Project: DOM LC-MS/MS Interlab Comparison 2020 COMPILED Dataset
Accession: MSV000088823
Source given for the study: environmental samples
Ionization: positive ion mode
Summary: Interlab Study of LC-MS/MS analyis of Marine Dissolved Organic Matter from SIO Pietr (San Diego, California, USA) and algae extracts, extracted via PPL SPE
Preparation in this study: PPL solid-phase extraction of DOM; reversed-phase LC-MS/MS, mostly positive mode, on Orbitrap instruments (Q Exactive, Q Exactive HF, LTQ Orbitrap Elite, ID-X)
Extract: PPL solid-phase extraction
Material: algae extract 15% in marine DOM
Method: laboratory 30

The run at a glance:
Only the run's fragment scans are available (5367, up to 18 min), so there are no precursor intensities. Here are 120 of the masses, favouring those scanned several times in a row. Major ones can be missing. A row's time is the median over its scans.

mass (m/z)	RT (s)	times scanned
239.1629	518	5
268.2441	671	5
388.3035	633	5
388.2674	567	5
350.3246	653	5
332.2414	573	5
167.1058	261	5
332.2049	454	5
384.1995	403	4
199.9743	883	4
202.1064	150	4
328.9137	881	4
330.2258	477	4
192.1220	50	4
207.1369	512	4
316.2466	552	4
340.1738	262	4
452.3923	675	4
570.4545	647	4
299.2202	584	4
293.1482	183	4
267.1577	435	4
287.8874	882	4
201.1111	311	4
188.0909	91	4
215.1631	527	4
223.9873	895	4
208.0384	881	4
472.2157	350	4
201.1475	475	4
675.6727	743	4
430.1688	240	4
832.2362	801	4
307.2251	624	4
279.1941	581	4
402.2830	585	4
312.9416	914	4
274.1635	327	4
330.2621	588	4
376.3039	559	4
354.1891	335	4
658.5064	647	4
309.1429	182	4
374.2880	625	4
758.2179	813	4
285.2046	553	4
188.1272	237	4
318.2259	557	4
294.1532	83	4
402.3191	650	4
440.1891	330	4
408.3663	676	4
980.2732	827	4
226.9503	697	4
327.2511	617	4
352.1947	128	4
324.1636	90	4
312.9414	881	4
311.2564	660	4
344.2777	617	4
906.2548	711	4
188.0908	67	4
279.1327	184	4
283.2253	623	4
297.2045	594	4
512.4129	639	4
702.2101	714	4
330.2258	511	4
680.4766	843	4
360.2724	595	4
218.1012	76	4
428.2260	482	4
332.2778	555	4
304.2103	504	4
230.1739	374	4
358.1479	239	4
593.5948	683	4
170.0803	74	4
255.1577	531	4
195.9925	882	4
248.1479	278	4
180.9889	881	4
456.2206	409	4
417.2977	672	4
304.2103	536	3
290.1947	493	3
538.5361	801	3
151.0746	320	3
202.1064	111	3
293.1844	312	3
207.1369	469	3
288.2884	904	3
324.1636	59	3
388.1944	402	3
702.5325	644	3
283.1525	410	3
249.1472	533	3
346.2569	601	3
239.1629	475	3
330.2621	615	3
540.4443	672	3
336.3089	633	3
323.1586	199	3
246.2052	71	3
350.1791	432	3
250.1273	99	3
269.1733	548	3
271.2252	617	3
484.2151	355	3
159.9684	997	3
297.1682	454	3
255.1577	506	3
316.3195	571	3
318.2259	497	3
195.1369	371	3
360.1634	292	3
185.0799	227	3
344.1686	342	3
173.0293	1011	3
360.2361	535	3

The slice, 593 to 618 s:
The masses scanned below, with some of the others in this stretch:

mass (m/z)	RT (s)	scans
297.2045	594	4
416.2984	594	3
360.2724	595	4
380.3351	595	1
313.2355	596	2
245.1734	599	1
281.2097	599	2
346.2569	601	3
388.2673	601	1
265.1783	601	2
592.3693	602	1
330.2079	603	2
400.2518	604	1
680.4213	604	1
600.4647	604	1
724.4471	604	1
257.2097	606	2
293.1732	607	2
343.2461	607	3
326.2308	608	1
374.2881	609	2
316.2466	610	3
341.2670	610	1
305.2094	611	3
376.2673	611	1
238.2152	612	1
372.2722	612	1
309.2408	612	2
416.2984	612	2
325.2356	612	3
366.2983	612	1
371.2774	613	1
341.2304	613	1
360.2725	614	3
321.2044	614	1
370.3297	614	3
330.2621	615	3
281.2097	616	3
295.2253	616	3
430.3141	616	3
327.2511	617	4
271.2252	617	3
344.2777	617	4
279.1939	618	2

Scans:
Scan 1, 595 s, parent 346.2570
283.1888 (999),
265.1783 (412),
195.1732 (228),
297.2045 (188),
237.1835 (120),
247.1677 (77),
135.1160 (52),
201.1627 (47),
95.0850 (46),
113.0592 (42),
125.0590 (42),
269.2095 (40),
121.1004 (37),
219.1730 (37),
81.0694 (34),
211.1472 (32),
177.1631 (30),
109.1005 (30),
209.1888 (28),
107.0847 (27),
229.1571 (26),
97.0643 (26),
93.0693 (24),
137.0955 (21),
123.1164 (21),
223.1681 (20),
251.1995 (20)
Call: Ion formula C18H36NO5+; adduct and structure open.

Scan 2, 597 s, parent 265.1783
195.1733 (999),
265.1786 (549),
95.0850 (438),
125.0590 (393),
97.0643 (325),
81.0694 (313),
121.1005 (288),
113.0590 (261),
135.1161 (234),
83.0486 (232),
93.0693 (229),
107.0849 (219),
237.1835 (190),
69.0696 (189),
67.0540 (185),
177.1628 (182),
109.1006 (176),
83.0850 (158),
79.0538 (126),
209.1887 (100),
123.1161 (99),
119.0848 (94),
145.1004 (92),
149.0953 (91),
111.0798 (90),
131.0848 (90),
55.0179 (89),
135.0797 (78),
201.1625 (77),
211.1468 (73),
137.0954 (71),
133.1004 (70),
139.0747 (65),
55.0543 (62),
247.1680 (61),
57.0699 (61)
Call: Ion formula C16H25O3+; adduct and structure open.

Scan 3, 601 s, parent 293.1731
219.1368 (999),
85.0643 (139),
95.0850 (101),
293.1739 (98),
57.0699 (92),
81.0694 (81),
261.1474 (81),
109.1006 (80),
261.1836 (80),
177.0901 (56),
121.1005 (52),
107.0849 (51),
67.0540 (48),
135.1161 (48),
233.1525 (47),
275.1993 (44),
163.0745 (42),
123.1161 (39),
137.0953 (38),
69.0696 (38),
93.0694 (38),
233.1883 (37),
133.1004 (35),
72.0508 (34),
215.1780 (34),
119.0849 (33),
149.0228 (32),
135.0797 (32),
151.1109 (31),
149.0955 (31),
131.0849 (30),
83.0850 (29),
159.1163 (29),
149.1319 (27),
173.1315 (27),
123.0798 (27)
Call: Ion formula C17H25O4+; adduct and structure open.

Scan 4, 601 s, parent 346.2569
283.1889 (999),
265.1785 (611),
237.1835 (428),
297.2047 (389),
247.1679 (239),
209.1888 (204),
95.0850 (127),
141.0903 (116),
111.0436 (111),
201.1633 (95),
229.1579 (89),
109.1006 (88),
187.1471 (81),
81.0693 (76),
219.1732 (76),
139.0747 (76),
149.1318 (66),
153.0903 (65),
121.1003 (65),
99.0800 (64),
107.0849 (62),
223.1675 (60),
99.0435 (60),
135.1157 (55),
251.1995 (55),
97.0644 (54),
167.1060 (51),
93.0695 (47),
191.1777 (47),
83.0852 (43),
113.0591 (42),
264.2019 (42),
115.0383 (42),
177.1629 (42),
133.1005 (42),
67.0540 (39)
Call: Ion formula C18H36NO5+; adduct and structure open.

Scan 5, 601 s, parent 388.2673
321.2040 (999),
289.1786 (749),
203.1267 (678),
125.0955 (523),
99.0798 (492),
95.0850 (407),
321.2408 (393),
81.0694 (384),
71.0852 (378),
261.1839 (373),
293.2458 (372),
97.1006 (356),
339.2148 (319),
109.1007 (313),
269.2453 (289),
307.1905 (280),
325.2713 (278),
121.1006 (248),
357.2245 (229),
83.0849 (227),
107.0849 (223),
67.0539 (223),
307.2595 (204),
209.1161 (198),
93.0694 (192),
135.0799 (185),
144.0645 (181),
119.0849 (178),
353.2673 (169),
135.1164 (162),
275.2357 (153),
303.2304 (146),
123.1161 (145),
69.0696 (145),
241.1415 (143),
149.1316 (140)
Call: Ion C20H38NO6+, likely [M+NH4]+ of C20H34O6; structure open.

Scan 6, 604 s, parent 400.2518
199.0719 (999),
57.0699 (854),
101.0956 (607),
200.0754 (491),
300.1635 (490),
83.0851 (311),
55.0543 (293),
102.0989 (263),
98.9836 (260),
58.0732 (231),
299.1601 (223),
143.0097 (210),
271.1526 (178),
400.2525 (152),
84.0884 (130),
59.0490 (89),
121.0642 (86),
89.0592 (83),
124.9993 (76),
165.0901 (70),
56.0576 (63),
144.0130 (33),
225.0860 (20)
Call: [M+H]+ of C18H39O7P, probably Tri(butoxyethyl)phosphate, CCCCOCCOP(=O)(OCCOCCCC)OCCOCCCC. Likely class: Organic phosphoric acids and derivatives. The selected precursor is its M+1 isotope peak.

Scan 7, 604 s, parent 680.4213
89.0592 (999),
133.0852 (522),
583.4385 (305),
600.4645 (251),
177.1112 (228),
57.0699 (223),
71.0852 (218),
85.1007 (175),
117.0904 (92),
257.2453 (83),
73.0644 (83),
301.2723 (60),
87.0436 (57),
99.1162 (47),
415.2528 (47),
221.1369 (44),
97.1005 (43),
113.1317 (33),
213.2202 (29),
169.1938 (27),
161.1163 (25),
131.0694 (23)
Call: [M+NH4]+ of C30H62O13S; a weak lead is CCCCCCCCCCCCOCCOCCOCCOCCOCCOCCOCCOCCOCCOS(=O)(=O)O or something close to it. Likely class: Organic sulfuric acids and derivatives.

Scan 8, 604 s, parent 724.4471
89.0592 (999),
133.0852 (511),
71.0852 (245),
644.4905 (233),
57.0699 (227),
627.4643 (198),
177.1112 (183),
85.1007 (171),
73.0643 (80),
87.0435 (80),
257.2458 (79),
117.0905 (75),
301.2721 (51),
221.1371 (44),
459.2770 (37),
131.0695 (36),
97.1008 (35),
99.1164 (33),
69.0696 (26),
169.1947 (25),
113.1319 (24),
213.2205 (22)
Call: Assigned product ions: 133.0852 C6H13O3+, 89.0592 C4H9O2+, 71.0852 C5H11+, 57.0699 C4H9+. [M+NH4]+ of C32H66O14S; a weak lead is CCCCCCCCCCCCOCCOCCOCCOCCOCCOCCOCCOCCOCCOCCOS(=O)(=O)O or something close to it. Likely class: Organic sulfuric acids and derivatives.

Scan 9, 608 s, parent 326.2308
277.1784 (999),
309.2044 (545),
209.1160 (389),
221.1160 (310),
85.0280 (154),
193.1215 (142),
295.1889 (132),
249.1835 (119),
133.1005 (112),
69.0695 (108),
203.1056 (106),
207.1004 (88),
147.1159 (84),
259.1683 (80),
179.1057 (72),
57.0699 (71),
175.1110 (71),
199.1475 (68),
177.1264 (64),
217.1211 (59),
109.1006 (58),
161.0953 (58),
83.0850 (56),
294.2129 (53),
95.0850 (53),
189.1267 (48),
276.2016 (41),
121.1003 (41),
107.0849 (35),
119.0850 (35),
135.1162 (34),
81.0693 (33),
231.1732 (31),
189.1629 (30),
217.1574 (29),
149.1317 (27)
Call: Ion C18H32NO4+, likely [M+NH4]+ of C18H28O4; structure open.

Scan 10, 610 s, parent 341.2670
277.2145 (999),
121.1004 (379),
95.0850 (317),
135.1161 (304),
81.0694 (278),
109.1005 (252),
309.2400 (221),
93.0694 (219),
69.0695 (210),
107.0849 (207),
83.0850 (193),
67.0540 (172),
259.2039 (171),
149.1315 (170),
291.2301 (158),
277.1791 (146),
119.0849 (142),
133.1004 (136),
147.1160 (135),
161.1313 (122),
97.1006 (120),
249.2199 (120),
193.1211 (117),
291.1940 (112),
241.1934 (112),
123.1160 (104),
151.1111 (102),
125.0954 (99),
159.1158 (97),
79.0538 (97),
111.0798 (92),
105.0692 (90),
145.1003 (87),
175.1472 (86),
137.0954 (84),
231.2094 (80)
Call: Peaks explained: 277.2145 C18H29O2+, 135.1161 C10H15+, 121.1004 C9H13+, 95.0850 C7H11+. Ion C20H37O4+, likely [M+H]+ of C20H36O4; structure open. Likely class: Fatty Acyls.
Candidates for C20H36O4 [M+H]+, with the chance of each: 0.43 dimethyl (E)-octadec-9-enedioate, COC(=O)CCCCCCCC=CCCCCCCCC(=O)OC; 0.57 something else

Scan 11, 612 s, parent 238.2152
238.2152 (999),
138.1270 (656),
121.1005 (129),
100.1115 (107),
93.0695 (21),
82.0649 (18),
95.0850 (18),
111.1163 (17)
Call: Ion C15H28NO+, likely [M+H]+ of C15H27NO; structure open.

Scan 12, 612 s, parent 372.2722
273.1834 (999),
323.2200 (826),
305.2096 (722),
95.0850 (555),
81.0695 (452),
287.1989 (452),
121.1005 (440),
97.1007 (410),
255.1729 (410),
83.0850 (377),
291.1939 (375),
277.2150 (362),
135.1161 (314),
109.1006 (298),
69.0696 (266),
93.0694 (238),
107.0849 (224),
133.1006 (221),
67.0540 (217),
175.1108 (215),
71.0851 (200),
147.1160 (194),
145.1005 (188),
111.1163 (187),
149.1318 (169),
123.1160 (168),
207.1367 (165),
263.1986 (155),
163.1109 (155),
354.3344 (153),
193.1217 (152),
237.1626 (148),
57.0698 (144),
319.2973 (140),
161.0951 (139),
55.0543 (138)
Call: Ion C20H38NO5+, likely [M+NH4]+ of C20H34O5; structure open.

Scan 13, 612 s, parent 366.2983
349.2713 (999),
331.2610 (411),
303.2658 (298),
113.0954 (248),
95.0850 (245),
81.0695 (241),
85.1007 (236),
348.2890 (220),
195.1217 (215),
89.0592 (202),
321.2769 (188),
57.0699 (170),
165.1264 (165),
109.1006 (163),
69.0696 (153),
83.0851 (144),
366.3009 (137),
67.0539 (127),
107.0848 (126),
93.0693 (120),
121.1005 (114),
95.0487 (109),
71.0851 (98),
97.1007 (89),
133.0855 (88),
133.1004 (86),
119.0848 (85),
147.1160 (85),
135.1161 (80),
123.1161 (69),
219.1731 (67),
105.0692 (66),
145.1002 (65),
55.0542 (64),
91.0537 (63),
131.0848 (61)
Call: Ion formula C22H40NO3+; adduct and structure open.

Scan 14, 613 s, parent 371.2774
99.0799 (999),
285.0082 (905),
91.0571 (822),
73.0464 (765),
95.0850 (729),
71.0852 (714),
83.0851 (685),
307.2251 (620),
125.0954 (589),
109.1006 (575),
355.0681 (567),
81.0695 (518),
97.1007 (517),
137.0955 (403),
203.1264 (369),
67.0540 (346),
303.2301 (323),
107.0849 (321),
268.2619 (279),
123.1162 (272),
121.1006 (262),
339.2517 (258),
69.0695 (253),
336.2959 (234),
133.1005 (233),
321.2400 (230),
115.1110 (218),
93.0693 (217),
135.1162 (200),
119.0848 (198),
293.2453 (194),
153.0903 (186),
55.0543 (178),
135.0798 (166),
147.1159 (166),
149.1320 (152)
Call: Ion formula C21H39O5+; adduct and structure open. This ion alone may not settle the call.

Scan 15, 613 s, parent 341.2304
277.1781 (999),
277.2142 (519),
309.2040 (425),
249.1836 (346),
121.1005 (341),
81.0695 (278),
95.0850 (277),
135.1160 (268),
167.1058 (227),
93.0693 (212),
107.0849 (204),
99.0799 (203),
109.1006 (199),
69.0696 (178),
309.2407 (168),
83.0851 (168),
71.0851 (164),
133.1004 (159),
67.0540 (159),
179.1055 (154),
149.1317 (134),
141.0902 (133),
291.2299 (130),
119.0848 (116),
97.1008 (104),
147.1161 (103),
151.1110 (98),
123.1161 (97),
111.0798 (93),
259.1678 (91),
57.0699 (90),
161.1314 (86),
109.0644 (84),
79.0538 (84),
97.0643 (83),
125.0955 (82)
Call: Fragments: 309.2040 C18H29O4+, 277.2142 C18H29O2+, 277.1781 C17H25O3+, 249.1836 C16H25O2+. Ion C19H33O5+, likely [M+H]+ of C19H32O5; structure open.

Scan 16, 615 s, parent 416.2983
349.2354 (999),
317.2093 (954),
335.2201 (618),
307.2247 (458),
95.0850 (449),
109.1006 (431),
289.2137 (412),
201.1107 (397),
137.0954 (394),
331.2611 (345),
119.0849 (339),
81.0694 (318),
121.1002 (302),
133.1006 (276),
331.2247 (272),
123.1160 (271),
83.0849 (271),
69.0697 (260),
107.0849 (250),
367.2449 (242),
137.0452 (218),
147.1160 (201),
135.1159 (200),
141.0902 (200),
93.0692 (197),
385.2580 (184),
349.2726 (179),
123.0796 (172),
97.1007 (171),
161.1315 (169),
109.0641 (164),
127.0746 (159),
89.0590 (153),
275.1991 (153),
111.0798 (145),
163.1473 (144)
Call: Assigned product ions: 349.2354 C21H33O4+, 335.2201 C20H31O4+, 317.2093 C20H29O3+, 307.2247 C19H31O3+, 109.1006 C8H13+, 95.0850 C7H11+. Ion C22H42NO6+, likely [M+NH4]+ of C22H38O6; structure open.

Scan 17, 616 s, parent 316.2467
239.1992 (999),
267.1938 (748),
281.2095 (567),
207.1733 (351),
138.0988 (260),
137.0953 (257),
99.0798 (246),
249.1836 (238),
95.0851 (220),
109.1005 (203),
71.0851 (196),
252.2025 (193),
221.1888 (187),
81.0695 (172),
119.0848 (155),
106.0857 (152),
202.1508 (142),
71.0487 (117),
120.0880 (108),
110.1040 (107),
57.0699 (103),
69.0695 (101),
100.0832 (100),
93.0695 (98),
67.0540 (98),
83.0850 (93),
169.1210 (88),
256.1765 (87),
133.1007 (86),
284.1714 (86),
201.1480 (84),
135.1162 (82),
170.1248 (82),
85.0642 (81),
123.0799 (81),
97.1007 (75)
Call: Ion C17H34NO4+, likely [M+NH4]+ of C17H30O4; structure open.

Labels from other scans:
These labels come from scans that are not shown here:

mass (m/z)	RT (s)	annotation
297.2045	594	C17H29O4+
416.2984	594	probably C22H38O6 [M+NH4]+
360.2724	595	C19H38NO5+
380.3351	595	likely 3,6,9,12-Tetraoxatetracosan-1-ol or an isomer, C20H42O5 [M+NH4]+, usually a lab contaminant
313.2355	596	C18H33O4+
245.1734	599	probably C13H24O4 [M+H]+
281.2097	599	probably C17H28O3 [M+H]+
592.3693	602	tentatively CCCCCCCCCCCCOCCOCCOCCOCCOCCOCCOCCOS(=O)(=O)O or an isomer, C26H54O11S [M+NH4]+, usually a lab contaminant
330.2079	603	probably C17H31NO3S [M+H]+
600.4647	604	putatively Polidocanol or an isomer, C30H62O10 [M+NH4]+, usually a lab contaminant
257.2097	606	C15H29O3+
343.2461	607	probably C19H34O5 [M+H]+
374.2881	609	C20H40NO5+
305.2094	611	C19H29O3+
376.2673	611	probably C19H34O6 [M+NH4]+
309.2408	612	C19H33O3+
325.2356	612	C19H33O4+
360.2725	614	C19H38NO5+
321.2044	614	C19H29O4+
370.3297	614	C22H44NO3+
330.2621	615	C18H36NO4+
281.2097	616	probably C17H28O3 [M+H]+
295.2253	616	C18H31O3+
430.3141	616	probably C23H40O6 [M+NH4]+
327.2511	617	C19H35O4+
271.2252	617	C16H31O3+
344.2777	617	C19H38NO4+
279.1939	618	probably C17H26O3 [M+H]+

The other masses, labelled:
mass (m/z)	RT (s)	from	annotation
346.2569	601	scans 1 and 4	C18H36NO5+
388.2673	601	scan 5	probably C20H34O6 [M+NH4]+
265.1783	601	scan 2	C16H25O3+
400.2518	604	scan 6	perhaps an isotope peak of C18H40O7P+
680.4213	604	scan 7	tentatively CCCCCCCCCCCCOCCOCCOCCOCCOCCOCCOCCOCCOCCOS(=O)(=O)O or an isomer, C30H62O13S [M+NH4]+, usually a lab contaminant
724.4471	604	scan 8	tentatively CCCCCCCCCCCCOCCOCCOCCOCCOCCOCCOCCOCCOCCOCCOS(=O)(=O)O or an isomer, C32H66O14S [M+NH4]+, usually a lab contaminant
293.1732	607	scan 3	C17H25O4+
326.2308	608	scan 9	probably C18H28O4 [M+NH4]+
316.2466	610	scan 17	probably C17H30O4 [M+NH4]+
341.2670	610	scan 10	probably C20H36O4 [M+H]+
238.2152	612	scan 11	probably C15H27NO [M+H]+
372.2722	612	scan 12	probably C20H34O5 [M+NH4]+
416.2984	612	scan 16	probably C22H38O6 [M+NH4]+
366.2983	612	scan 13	C22H40NO3+
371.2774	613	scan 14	probably C21H39O5+
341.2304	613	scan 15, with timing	probably [M+H-H2O]+ of the molecule that gives 376.2673 (C19H34O6)

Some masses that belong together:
- At 611 s, 2 masses probably come from one molecule, C19H34O6: 376.2673 [M+NH4]+ and 341.2304 [M+H-H2O]+.